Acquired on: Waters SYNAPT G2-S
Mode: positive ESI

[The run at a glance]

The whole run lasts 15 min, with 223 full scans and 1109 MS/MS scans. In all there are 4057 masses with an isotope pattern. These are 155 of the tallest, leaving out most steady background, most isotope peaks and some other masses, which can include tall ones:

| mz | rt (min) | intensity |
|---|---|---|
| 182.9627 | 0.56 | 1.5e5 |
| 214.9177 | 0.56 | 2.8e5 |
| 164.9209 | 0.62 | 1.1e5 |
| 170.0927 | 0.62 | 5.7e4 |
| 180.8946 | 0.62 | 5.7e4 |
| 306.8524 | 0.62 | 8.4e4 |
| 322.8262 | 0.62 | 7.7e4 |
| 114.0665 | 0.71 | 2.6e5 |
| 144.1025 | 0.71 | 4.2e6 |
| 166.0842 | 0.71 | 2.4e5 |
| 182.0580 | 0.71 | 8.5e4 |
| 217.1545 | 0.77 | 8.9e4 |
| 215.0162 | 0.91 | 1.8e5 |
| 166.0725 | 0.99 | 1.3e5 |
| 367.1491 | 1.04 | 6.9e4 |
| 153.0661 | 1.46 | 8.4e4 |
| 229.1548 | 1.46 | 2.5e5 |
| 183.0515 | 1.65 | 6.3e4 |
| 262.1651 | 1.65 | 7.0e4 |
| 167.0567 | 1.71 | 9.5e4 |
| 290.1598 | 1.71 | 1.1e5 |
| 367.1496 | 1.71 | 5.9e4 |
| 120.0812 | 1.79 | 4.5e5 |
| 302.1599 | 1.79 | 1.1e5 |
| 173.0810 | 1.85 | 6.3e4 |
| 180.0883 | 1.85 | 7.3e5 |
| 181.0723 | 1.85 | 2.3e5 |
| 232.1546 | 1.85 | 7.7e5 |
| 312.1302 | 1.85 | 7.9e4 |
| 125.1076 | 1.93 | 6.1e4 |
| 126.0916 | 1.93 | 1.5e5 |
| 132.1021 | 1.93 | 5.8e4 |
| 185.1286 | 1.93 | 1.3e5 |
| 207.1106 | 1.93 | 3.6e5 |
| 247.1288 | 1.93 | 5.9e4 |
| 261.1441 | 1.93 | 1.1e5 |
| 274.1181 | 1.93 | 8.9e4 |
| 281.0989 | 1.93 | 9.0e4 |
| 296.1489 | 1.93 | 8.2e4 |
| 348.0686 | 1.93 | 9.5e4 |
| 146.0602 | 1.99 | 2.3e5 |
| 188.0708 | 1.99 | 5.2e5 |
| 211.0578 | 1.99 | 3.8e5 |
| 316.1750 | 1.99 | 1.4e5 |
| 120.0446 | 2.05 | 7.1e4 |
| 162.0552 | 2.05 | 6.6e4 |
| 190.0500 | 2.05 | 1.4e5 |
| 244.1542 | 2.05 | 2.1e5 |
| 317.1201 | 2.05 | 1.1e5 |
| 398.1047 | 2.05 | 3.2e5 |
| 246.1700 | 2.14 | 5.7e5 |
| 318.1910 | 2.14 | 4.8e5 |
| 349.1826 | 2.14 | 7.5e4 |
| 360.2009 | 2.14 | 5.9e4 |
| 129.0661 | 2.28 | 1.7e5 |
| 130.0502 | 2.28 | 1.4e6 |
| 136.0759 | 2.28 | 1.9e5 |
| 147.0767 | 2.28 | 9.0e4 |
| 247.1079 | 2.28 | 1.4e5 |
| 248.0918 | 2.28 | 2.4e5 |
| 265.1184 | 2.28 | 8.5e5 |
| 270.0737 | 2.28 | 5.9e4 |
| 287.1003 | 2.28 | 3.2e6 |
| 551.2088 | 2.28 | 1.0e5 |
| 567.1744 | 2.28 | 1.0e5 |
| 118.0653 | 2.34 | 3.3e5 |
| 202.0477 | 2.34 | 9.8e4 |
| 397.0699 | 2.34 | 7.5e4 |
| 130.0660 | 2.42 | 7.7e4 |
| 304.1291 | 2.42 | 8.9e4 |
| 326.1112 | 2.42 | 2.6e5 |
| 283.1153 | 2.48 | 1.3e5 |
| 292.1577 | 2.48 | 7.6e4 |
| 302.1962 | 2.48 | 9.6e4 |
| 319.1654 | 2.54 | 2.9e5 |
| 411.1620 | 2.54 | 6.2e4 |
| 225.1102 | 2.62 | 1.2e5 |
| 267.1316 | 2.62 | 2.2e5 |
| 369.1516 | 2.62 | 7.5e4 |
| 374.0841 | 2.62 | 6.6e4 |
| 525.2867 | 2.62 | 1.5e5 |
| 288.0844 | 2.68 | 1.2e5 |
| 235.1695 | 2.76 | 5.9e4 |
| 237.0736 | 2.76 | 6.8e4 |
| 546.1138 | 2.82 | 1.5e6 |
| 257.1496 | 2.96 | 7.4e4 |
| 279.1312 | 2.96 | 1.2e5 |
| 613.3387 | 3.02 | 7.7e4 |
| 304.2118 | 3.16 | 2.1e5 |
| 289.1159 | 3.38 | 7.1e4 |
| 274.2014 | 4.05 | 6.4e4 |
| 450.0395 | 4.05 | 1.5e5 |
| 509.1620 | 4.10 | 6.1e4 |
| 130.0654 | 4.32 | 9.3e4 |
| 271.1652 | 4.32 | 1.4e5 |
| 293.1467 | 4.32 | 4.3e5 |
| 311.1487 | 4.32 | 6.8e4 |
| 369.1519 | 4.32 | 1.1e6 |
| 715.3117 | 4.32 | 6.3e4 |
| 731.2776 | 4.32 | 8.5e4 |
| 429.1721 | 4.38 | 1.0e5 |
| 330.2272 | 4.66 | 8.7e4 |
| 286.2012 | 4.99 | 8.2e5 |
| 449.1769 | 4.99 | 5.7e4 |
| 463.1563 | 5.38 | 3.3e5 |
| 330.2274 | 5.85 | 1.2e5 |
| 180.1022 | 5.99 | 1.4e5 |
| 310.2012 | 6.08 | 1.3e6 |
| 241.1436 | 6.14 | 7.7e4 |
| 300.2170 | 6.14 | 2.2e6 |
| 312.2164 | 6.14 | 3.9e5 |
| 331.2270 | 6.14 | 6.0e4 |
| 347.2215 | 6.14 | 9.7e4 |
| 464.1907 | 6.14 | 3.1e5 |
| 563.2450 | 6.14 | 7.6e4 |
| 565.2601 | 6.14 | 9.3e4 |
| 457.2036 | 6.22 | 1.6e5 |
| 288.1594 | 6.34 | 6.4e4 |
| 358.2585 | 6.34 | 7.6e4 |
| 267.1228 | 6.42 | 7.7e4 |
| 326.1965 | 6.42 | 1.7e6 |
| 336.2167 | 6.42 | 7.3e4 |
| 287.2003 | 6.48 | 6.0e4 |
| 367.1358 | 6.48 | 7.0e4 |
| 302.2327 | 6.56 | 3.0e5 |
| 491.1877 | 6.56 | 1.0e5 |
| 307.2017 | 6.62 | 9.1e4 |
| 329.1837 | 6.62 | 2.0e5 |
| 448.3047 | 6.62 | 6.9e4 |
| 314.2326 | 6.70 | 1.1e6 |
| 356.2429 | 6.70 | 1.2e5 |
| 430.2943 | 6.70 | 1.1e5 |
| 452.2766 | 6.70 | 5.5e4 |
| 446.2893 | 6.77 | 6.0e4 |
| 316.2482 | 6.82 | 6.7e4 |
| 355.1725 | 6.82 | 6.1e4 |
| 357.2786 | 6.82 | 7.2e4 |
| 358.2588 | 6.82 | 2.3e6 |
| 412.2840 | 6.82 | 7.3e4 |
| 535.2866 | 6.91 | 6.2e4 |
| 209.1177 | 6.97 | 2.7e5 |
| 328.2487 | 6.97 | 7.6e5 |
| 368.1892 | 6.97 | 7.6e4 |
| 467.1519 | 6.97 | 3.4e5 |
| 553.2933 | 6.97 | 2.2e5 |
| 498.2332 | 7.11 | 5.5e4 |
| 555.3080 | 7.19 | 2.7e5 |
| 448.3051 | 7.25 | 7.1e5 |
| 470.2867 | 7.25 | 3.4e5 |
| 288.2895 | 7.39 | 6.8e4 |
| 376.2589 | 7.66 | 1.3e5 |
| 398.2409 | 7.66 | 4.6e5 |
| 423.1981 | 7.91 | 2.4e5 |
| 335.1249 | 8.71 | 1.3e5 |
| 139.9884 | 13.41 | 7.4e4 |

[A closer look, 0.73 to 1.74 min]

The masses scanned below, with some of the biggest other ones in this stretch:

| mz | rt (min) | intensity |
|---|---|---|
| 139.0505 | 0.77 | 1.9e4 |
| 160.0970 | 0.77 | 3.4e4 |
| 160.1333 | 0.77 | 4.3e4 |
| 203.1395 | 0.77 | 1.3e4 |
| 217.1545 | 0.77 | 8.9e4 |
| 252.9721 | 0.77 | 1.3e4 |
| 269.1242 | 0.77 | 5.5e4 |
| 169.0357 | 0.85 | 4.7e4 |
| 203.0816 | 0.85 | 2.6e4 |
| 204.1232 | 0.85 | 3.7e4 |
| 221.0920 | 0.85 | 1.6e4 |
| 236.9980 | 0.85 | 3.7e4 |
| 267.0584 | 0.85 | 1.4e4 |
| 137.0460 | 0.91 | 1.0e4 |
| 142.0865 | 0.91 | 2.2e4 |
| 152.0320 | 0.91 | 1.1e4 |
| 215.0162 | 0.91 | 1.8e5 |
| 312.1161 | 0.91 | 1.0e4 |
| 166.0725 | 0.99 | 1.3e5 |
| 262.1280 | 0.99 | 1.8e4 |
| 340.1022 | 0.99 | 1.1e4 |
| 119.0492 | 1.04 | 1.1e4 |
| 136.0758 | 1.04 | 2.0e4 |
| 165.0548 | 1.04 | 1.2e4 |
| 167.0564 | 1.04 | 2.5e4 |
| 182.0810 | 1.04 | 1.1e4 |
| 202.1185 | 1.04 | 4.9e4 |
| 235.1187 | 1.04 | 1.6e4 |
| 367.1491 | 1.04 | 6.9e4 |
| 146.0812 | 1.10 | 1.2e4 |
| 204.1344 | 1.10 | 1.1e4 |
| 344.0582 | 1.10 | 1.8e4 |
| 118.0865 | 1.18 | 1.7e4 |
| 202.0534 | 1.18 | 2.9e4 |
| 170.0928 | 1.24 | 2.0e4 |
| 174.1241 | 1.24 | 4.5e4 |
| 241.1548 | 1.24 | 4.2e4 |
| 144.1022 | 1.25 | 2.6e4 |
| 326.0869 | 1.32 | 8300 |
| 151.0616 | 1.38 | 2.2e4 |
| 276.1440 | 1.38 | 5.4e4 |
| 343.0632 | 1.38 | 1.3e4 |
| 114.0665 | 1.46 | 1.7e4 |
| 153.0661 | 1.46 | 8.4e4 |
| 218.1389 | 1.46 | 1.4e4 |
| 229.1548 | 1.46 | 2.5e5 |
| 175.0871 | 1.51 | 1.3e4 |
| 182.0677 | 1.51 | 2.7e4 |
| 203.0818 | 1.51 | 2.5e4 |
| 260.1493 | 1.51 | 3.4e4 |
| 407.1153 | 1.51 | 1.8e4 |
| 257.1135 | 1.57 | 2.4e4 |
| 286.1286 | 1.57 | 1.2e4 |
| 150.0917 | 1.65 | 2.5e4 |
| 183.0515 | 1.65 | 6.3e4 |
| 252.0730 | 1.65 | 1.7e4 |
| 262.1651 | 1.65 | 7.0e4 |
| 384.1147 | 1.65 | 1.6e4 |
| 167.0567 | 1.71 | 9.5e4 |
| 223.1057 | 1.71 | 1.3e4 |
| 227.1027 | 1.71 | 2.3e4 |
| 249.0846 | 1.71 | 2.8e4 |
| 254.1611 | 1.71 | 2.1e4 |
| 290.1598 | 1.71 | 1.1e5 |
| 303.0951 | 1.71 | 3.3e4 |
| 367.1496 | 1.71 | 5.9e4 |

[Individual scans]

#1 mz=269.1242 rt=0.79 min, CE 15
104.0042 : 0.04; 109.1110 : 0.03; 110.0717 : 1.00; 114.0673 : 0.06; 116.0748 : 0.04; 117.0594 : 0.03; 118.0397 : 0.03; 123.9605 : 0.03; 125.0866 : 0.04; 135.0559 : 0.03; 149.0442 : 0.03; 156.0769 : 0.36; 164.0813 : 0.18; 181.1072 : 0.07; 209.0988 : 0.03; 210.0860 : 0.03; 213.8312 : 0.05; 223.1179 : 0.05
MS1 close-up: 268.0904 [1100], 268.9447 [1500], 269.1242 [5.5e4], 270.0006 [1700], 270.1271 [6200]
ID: Level 3: C11H16N4O4 | [M+H]+ | N-Acetyl-L-carnosine or isomer | O=C(O)C(Cc1cnc[nH]1)NC(=O)CCNC(C)=O.
Peaks:
  110.0717 = C5H8N3+
  156.0769 = C6H10N3O2+
  164.0813 = C8H10N3O+
  181.1072 = C8H13N4O+ (loss of C3H4O3)
  210.0860 = C9H12N3O3+ (loss of C2H5NO)
  223.1179 = C10H15N4O2+ (loss of CH2O2)

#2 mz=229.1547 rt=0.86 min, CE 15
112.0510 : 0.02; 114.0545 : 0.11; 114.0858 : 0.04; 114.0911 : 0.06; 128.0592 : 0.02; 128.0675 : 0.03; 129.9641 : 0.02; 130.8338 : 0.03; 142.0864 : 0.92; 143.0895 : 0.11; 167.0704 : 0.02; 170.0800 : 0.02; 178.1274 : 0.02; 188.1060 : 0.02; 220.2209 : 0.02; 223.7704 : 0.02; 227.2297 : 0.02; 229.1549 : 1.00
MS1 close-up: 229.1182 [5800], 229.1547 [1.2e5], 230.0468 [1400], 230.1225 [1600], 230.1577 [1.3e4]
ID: Tentatively Tmap, CC(C(=O)N1CCCC1C(=O)[O-])[N+](C)(C)C (C11H21N2O3, [M]+). A better scan would help confirm this.
Possible structures for C11H20N2O3 [M]+ (probability):
  Tmap, CC(C(=O)N1CCCC1C(=O)[O-])[N+](C)(C)C 0.63
  other 0.37
Peaks:
  114.0545 = C5H8NO2+
  114.0911 = C6H12NO+
  142.0864 = C7H12NO2+ (loss of C4H9NO)
  229.1549 = C11H21N2O3+ precursor

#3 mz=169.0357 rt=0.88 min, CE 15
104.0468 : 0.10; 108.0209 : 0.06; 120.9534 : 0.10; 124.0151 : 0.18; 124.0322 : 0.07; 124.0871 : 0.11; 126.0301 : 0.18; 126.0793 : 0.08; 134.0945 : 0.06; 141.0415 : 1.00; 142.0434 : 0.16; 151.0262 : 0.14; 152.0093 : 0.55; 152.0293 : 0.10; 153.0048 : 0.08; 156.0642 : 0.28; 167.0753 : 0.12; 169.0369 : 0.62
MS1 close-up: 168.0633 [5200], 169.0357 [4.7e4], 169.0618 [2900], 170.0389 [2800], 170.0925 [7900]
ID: Likely Uric acid, O=c1[nH]c(=O)c2[nH]c(O)nc2[nH]1 (C5H4N4O3, [M+H]+).
Possible structures for C5H4N4O3 [M+H]+ (probability):
  Uric acid, O=c1[nH]c(=O)c2[nH]c(O)nc2[nH]1 0.84
  7-hydroxy-3H-purine-2,6-dione, O=c1[nH]c(=O)c2c(ncn2O)[nH]1 0.09
  2,4-dihydro-1H-pyrazolo[4,3-d]pyrimidine-3,5,7-trione, O=c1[nH]c(=O)c2[nH][nH]c(=O)c2[nH]1 0.04
  other 0.03
Peaks:
  124.0151 = C4H2N3O2+ (loss of CH3NO)
  126.0301 = C4H4N3O2+ (loss of HNCO)
  141.0415 = C4H5N4O2+ (loss of CO)
  151.0262 = C5H3N4O2+ (loss of H2O)
  153.0048 = C4HN4O3+ (loss of CH4)
  169.0369 = C5H5N4O3+ precursor

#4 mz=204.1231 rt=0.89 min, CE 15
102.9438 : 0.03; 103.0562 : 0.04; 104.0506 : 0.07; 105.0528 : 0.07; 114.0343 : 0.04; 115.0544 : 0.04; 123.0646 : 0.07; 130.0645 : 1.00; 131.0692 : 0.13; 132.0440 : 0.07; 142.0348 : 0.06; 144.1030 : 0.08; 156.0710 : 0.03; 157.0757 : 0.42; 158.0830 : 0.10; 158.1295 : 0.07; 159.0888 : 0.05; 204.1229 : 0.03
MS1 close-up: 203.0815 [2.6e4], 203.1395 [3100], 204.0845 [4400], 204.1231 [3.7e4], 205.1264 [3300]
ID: Tentative composition C9H18NO4+.

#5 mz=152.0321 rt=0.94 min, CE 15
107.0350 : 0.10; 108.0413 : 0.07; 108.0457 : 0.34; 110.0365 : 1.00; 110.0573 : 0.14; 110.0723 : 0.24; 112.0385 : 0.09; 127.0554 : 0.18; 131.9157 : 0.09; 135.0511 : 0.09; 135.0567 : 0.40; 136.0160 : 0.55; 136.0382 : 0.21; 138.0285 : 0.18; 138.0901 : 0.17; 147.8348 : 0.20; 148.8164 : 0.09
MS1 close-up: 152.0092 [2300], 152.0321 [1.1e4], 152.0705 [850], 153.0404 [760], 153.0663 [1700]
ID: Fragments with one fitting formula: 138.0285 C5H4N3O2+.

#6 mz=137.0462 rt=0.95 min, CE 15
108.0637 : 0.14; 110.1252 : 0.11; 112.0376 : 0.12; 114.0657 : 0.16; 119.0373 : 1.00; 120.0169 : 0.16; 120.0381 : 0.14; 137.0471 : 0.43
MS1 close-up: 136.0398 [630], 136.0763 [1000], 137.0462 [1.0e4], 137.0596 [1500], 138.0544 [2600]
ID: Tentative composition C5H5N4O+.

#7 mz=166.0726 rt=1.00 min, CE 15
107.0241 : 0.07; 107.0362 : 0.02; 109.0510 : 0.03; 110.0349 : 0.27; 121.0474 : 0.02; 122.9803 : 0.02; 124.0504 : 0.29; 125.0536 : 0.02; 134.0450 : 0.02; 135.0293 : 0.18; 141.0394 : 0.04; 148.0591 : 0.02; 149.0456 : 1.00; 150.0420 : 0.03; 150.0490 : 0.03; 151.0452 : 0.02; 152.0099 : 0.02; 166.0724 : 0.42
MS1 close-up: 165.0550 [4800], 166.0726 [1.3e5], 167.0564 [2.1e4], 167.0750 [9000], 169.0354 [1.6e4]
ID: Tentatively 1-Methylguanine, Cn1c(N)nc2nc[nH]c2c1=O or a related isomer (C6H7N5O, [M+H]+).
Possible structures for C6H7N5O [M+H]+ (probability):
  1-Methylguanine, Cn1c(N)nc2nc[nH]c2c1=O 0.21
  O6-MeG, COc1nc(N)nc2nc[nH]c12 0.12
  Cn1c(=O)[nH]c2[nH]cnc2c1=N 0.12
  other 0.55
Peaks:
  107.0241 = C5H3N2O+ (loss of CH5N3)
  110.0349 = C4H4N3O+ (loss of C2H4N2)
  124.0504 = C5H6N3O+ (loss of CH2N2)
  135.0293 = C5H3N4O+ (loss of CH5N)
  149.0456 = C6H5N4O+ (loss of NH3)
  166.0724 = C6H8N5O+ precursor

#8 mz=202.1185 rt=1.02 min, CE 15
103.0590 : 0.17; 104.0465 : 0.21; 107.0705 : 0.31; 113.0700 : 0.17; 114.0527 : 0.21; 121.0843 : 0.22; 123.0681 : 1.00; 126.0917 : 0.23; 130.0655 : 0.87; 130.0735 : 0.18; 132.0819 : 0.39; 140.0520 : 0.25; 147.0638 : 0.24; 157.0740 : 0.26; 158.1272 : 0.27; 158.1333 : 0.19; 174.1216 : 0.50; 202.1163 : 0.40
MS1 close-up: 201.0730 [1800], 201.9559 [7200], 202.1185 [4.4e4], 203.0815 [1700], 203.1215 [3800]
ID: Fragments with one fitting formula: 107.0705 C4H11O3+.

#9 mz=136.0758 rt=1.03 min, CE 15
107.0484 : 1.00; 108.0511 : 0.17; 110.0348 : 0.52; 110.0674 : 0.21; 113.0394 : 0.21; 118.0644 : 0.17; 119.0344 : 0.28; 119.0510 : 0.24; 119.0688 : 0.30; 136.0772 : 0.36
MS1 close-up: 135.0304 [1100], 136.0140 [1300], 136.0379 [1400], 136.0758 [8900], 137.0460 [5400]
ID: Tentative composition C8H10NO+.

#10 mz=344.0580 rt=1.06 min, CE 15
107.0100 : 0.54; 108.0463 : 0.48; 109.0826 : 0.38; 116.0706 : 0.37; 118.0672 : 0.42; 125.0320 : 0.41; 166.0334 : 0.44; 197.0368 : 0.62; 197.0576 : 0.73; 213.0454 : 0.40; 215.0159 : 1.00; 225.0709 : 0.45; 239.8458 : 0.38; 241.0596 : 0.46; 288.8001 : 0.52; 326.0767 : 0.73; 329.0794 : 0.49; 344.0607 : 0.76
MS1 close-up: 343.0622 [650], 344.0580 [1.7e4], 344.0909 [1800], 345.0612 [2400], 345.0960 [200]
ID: Losses from the precursor: C5H7NO3 to 215.0159. Fragments with one fitting formula: 116.0706 C5H10NO2+.

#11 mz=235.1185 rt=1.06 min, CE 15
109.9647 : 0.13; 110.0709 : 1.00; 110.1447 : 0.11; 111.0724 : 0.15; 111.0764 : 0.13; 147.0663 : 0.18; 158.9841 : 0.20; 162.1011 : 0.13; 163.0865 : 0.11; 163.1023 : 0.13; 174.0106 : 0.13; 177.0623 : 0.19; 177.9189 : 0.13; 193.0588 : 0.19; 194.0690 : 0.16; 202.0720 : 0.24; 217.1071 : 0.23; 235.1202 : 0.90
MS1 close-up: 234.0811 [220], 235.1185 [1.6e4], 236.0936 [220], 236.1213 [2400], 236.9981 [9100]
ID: Ion formula C11H15N4O2+; adduct and structure open. A better scan would help confirm this.

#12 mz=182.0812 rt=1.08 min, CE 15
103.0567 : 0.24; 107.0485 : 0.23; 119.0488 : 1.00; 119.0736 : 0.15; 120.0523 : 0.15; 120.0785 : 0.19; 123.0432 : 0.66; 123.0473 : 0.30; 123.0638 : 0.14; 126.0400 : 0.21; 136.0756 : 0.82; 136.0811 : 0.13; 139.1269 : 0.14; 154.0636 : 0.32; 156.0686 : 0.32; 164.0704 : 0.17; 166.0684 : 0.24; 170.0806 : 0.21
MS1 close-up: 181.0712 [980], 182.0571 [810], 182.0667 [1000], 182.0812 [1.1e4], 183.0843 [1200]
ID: Ion formula C9H12NO3+; adduct and structure open.
Possible structures for C9H11NO3 [M+H]+ (probability):
  Tyrosine, NC(Cc1ccc(O)cc1)C(=O)O 0.32
  o-Tyrosine, NC(Cc1ccccc1O)C(=O)O 0.22
  3-Hydroxyphenylalanine, NC(Cc1cccc(O)c1)C(=O)O 0.05
  other 0.41
Peaks:
  107.0485 = C7H7O+ (loss of C2H5NO2)
  119.0488 = C8H7O+ (loss of CH5NO2)
  123.0432 = C7H7O2+ (loss of C2H5NO)
  136.0756 = C8H10NO+ (loss of CH2O2)
  164.0704 = C9H10NO2+ (loss of H2O)

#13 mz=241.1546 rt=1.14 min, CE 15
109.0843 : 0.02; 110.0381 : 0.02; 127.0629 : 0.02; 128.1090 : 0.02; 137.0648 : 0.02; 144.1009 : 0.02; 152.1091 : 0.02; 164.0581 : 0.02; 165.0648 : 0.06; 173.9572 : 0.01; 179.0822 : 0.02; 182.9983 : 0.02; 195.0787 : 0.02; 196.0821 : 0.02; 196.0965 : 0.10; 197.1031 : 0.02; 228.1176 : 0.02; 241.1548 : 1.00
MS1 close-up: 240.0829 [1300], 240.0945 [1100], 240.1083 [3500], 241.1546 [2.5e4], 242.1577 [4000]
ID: Tentative composition C12H21N2O3+. A better scan would help confirm this.

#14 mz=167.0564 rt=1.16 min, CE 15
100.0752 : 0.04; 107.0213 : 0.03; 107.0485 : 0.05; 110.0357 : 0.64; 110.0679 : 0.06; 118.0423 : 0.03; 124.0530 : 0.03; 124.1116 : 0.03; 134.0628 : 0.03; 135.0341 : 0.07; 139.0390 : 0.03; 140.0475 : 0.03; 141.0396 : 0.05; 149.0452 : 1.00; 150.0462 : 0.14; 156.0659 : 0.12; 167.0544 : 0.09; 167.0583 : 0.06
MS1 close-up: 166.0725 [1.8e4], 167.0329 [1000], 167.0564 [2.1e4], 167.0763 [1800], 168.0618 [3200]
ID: Ion C6H7N4O2+, likely [M+H]+ of C6H6N4O2; structure open. A better scan would help confirm this.
Possible structures for C6H6N4O2 [M+H]+ (probability):
  2-methoxy-1,7-dihydropurin-6-one, COc1nc2nc[nH]c2c(=O)[nH]1 0.18
  1-Methylxanthine, Cn1c(=O)[nH]c2nc[nH]c2c1=O 0.16
  9-hydroxy-6-methoxypurine, COc1ncnc2c1ncn2O 0.03
  other 0.63
Peaks:
  110.0357 = C4H4N3O+ (loss of C2H3NO)
  141.0396 = C4H5N4O2+ (loss of C2H2)
  149.0452 = C6H5N4O+ (loss of H2O)
  167.0583 = C6H7N4O2+ precursor

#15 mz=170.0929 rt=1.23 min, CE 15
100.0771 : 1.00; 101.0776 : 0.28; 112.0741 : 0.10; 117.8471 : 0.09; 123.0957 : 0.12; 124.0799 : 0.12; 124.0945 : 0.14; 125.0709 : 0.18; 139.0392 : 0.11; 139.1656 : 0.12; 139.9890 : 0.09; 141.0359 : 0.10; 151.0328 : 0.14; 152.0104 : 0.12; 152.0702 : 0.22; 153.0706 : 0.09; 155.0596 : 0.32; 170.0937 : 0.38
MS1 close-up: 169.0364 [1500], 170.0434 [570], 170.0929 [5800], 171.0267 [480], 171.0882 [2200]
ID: Tentative composition C7H12N3O2+. Much of the strong signal is not assigned to this ion.

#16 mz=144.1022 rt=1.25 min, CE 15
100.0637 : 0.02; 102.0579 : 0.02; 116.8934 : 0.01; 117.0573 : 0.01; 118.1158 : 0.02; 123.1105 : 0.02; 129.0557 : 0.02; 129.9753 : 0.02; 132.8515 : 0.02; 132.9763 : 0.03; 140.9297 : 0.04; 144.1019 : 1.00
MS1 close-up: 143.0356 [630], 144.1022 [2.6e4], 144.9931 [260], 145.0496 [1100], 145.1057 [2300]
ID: Ion formula C7H14NO2+; adduct and structure open. A better scan would help confirm this.

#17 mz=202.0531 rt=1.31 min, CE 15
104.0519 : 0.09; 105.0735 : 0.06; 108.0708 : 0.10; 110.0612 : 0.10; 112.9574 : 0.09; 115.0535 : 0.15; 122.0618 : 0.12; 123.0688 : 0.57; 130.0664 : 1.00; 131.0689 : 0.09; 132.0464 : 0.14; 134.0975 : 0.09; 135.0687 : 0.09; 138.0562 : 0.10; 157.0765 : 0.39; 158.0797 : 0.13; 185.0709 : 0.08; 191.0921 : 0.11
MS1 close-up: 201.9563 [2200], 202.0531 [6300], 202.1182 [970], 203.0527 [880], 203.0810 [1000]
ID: Fragments with one fitting formula: 138.0562 C7H8NO2+, 130.0664 C9H8N+, 110.0612 C6H8NO+. Possible markers: 130.0664 (indole methylene).

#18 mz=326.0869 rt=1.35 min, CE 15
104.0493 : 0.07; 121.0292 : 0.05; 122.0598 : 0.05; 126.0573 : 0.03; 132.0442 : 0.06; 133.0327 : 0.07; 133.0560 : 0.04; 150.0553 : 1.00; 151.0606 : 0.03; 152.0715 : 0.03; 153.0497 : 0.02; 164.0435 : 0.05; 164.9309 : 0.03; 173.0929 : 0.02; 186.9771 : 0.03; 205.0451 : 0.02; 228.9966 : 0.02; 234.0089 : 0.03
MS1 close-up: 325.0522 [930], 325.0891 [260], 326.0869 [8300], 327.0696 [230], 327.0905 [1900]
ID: Ion C14H16NO8+, likely [M+H]+ of C14H15NO8; structure open.
Peaks:
  104.0493 = C7H6N+
  121.0292 = C7H5O2+
  122.0598 = C7H8NO+
  132.0442 = C8H6NO+
  150.0553 = C8H8NO2+

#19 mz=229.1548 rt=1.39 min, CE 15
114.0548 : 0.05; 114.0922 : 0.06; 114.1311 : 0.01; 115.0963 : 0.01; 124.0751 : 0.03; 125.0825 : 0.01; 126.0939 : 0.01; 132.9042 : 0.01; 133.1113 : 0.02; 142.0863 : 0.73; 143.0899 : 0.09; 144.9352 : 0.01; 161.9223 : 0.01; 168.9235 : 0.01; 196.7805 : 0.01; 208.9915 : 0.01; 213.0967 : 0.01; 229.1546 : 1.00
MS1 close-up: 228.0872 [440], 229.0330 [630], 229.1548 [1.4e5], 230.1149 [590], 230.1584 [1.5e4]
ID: Tentatively Tmap, CC(C(=O)N1CCCC1C(=O)[O-])[N+](C)(C)C (C11H21N2O3, [M]+).
Possible structures (probability):
  Tmap, CC(C(=O)N1CCCC1C(=O)[O-])[N+](C)(C)C as [M]+ 0.67
  C[N+](C)(C)CCC(=O)N1CCCC1C(=O)O as [M]+ (in silico) 0.03
  other 0.30
Peaks:
  114.0548 = C5H8NO2+
  114.0922 = C6H12NO+
  124.0751 = C7H10NO+
  142.0863 = C7H12NO2+ (loss of C4H9NO)
  229.1546 = C11H21N2O3+ precursor

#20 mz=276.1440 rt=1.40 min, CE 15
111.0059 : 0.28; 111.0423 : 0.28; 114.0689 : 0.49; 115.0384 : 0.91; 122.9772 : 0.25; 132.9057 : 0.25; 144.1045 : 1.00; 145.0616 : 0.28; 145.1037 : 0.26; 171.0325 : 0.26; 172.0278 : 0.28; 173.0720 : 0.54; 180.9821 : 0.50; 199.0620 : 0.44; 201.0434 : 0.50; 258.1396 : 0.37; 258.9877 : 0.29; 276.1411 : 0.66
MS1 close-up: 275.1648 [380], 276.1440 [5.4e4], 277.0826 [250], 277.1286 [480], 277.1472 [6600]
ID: Not annotated.

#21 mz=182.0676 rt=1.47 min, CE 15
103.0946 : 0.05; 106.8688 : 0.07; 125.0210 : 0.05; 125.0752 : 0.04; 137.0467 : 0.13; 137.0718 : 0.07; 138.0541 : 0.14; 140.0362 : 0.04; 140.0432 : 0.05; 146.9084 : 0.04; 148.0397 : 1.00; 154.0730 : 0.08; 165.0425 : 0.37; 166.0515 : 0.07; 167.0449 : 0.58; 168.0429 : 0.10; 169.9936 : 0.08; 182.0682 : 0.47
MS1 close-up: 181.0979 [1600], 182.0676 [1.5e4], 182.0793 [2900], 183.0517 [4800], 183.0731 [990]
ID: Ion formula C6H8N5O2+; adduct and structure open. A better scan would help confirm this.

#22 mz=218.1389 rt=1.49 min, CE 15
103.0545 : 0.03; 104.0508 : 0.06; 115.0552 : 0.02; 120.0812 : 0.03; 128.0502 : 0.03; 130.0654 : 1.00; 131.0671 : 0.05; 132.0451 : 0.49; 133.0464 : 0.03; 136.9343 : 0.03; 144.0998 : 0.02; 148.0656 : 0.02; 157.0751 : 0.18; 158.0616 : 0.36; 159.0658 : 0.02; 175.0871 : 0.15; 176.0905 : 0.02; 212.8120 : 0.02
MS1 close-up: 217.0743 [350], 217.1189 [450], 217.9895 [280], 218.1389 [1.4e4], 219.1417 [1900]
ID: No annotation.

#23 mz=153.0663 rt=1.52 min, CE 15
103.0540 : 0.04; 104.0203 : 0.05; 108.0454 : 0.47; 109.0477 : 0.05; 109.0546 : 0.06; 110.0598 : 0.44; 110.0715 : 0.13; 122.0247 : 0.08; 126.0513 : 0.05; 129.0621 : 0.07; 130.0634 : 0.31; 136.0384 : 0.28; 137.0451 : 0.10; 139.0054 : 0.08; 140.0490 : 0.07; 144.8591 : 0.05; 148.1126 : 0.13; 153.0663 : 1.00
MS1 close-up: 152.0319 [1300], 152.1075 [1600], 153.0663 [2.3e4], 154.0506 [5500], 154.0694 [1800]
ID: Ion C7H9N2O2+, likely [M+H]+ of C7H8N2O2; structure open.
Possible structures for C7H8N2O2 [M+H]+ (probability):
  N1-Methyl-2-pyridone-5-carboxamide, Cn1cc(C(N)=O)ccc1=O 0.21
  other 0.79
Peaks:
  108.0454 = C6H6NO+ (loss of CH3NO)
  110.0598 = C6H8NO+ (loss of HNCO)
  122.0247 = C6H4NO2+ (loss of CH5N)
  136.0384 = C7H6NO2+ (loss of NH3)
  153.0663 = C7H9N2O2+ precursor

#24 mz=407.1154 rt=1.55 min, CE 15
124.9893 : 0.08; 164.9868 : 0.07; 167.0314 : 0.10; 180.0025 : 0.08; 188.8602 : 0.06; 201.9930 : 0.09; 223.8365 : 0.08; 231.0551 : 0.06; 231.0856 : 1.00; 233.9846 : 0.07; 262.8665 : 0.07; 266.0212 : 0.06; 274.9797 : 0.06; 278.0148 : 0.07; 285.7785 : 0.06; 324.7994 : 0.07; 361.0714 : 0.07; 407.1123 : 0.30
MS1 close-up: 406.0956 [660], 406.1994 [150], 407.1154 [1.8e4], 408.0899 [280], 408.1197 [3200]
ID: Tentative composition C14H24NaO12+. A better scan would help confirm this.
Peaks:
  167.0314 = C6H8NaO4+
  361.0714 = C12H18NaO11+ (loss of C2H6O)
  407.1123 = C14H24NaO12+ precursor

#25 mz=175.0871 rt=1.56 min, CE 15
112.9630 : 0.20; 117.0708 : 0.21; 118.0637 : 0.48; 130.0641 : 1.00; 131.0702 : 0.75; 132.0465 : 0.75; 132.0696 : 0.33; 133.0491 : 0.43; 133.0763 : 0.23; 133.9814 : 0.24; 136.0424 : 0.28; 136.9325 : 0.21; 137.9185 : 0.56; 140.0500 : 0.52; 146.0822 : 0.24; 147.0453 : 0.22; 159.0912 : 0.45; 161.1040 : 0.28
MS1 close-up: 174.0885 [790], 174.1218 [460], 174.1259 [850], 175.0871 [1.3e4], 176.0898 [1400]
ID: Tentative composition C10H11N2O+. May be an in-source fragment. Much of the strong signal is not assigned to this ion.

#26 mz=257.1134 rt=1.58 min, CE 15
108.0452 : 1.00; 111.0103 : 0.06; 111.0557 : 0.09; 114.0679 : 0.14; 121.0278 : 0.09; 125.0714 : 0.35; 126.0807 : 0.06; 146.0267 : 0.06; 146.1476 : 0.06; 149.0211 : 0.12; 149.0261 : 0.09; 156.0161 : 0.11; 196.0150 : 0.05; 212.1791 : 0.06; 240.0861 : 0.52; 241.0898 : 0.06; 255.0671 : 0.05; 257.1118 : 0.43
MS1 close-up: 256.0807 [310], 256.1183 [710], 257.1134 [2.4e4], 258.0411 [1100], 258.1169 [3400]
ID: Tentative composition C11H17N2O5+.
Possible structures for C11H16N2O5 [M+H]+ (probability):
  1-(beta-Ribofuranosyl)-1,4-dihydronicotinamide, NC(=O)C1=CN(C2OC(CO)C(O)C2O)C=CC1 0.44
  NC(=O)C1=CN(C2OC(CO)C(O)C2O)CC=C1 0.04
  other 0.52
Peaks:
  108.0452 = C6H6NO+
  111.0557 = C5H7N2O+
  121.0278 = C7H5O2+
  125.0714 = C6H9N2O+
  240.0861 = C11H14NO5+ (loss of NH3)
  257.1118 = C11H17N2O5+ precursor

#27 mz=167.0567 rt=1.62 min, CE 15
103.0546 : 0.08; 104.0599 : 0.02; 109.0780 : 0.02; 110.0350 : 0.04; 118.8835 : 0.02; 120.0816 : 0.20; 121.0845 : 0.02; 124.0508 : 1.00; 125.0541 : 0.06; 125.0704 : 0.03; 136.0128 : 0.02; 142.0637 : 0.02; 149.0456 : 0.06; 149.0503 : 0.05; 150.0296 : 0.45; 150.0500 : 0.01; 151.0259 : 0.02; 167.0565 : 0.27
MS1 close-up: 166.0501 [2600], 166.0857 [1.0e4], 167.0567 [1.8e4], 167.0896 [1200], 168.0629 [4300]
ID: Losses from the precursor: NH3 to 150.0296, HNCO to 124.0508. Fragments with one fitting formula: 103.0546 C8H7+. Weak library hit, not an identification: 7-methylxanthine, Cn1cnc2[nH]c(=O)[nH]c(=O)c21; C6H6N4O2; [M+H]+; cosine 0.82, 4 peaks.

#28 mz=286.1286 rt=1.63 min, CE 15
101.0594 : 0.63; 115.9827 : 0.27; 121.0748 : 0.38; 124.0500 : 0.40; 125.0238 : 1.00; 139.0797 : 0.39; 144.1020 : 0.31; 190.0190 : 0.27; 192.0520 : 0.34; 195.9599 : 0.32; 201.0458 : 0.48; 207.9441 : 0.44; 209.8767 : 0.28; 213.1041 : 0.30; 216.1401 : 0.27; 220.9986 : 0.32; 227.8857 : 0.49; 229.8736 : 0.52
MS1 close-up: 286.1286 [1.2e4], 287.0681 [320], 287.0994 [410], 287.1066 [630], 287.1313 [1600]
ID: Tentative composition C13H20NO6+. A better scan would help confirm this. Much of the strong signal is not assigned to this ion.

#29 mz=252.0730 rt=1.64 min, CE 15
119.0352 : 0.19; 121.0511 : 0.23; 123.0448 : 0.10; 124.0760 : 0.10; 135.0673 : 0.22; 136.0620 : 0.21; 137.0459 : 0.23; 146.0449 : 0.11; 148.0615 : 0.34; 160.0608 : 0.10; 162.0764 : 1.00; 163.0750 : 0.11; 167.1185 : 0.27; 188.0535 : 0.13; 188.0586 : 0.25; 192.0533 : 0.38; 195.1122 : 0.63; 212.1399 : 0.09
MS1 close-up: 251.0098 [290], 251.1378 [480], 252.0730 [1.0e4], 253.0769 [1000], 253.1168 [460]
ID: Tentative composition C9H10N5O4+.
Possible structures for C9H9N5O4 [M+H]+ (probability):
  2-(9H-purin-6-ylamino)butanedioic acid, O=C(O)CC(Nc1ncnc2[nH]cnc12)C(=O)O 0.30
  other 0.70
Peaks:
  121.0511 = C5H5N4+
  124.0760 = C7H10NO+
  135.0673 = C6H7N4+
  137.0459 = C5H5N4O+
  162.0764 = C7H8N5+ (loss of C2H2O4)

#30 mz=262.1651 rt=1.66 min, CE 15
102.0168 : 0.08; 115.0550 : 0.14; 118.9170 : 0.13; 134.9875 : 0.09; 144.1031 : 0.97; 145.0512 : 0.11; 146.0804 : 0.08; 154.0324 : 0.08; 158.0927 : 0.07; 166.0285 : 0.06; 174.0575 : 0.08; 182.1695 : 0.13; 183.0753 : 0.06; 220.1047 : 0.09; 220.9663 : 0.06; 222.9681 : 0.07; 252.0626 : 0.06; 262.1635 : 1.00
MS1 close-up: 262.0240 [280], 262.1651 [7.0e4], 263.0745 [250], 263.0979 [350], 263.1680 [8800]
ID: Fragments with one fitting formula: 146.0804 C6H12NO3+, 144.1031 C7H14NO2+, 115.0550 C9H7+. Tentative formulas, best first: C12H24NO5+ 0.19.

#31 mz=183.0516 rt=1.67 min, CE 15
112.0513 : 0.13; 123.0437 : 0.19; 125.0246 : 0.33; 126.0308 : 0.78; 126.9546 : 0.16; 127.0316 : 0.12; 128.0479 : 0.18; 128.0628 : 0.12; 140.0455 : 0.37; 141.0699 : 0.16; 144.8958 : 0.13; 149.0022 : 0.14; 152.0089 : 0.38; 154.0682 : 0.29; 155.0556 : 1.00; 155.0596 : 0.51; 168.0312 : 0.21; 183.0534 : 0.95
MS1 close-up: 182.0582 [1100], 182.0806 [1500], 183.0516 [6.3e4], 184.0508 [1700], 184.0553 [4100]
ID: Losses from the precursor: CH5N to 152.0089, HNCO to 140.0455.

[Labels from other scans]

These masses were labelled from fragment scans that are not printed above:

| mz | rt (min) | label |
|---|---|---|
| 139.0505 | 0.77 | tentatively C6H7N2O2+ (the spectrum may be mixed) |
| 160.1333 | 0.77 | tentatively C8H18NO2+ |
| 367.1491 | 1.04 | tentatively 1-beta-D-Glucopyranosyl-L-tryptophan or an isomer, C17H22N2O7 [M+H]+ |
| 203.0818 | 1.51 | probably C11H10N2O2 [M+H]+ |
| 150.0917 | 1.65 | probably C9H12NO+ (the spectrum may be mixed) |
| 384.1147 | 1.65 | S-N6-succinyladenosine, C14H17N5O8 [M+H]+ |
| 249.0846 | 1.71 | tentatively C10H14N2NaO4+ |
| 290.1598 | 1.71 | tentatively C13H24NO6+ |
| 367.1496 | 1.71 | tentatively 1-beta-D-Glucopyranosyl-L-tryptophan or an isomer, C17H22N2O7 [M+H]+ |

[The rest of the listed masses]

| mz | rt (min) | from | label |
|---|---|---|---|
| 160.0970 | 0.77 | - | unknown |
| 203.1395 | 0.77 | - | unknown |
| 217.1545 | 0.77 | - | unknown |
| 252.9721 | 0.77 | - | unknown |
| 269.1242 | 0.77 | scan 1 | tentatively N-Acetyl-L-carnosine or an isomer, C11H16N4O4 [M+H]+ |
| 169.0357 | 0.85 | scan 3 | likely Uric acid, C5H4N4O3 [M+H]+ |
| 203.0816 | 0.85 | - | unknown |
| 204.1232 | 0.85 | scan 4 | tentatively C9H18NO4+ |
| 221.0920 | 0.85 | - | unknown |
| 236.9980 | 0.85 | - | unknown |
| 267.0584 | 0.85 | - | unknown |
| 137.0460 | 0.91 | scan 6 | tentatively C5H5N4O+ |
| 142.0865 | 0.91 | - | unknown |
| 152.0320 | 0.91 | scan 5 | unknown |
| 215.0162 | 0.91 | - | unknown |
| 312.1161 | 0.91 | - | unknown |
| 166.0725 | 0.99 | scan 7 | tentatively 1-Methylguanine or an isomer, C6H7N5O [M+H]+ |
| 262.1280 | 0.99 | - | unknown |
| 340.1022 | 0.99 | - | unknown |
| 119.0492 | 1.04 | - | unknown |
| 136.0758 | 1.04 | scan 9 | tentatively C8H10NO+ |
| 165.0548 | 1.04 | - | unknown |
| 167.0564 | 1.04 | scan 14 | probably C6H6N4O2 [M+H]+ |
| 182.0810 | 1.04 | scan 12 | C9H12NO3+ |
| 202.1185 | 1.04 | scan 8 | unknown |
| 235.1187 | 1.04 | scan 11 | probably C11H15N4O2+ |
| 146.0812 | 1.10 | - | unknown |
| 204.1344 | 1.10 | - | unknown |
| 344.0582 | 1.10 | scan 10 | unknown |
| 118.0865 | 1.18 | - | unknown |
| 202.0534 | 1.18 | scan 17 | unknown |
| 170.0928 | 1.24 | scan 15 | tentatively C7H12N3O2+ (the spectrum may be mixed) |
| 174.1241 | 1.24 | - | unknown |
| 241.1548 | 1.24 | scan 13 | tentatively C12H21N2O3+ |
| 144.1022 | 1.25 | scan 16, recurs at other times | probably C7H14NO2+ (perhaps background, or a peak's tail) |
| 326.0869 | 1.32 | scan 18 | probably C14H15NO8 [M+H]+ |
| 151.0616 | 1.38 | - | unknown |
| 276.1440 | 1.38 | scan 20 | unknown |
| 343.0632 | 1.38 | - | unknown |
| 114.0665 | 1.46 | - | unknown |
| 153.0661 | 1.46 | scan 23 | probably C7H8N2O2 [M+H]+ |
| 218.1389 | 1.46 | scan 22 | unknown |
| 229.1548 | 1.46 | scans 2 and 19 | tentatively Tmap, C11H21N2O3 [M]+ |
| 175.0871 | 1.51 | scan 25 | tentatively C10H11N2O+ (the spectrum may be mixed) |
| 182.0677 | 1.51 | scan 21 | probably C6H8N5O2+ |
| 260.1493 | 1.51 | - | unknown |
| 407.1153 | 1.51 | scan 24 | tentatively C14H24NaO12+ |
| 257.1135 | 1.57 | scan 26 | tentatively C11H17N2O5+ |
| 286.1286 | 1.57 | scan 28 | tentatively C13H20NO6+ (the spectrum may be mixed) |
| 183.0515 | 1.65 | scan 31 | unknown |
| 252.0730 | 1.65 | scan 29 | tentatively C9H10N5O4+ |
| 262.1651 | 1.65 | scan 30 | unknown |
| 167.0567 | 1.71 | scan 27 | unknown |
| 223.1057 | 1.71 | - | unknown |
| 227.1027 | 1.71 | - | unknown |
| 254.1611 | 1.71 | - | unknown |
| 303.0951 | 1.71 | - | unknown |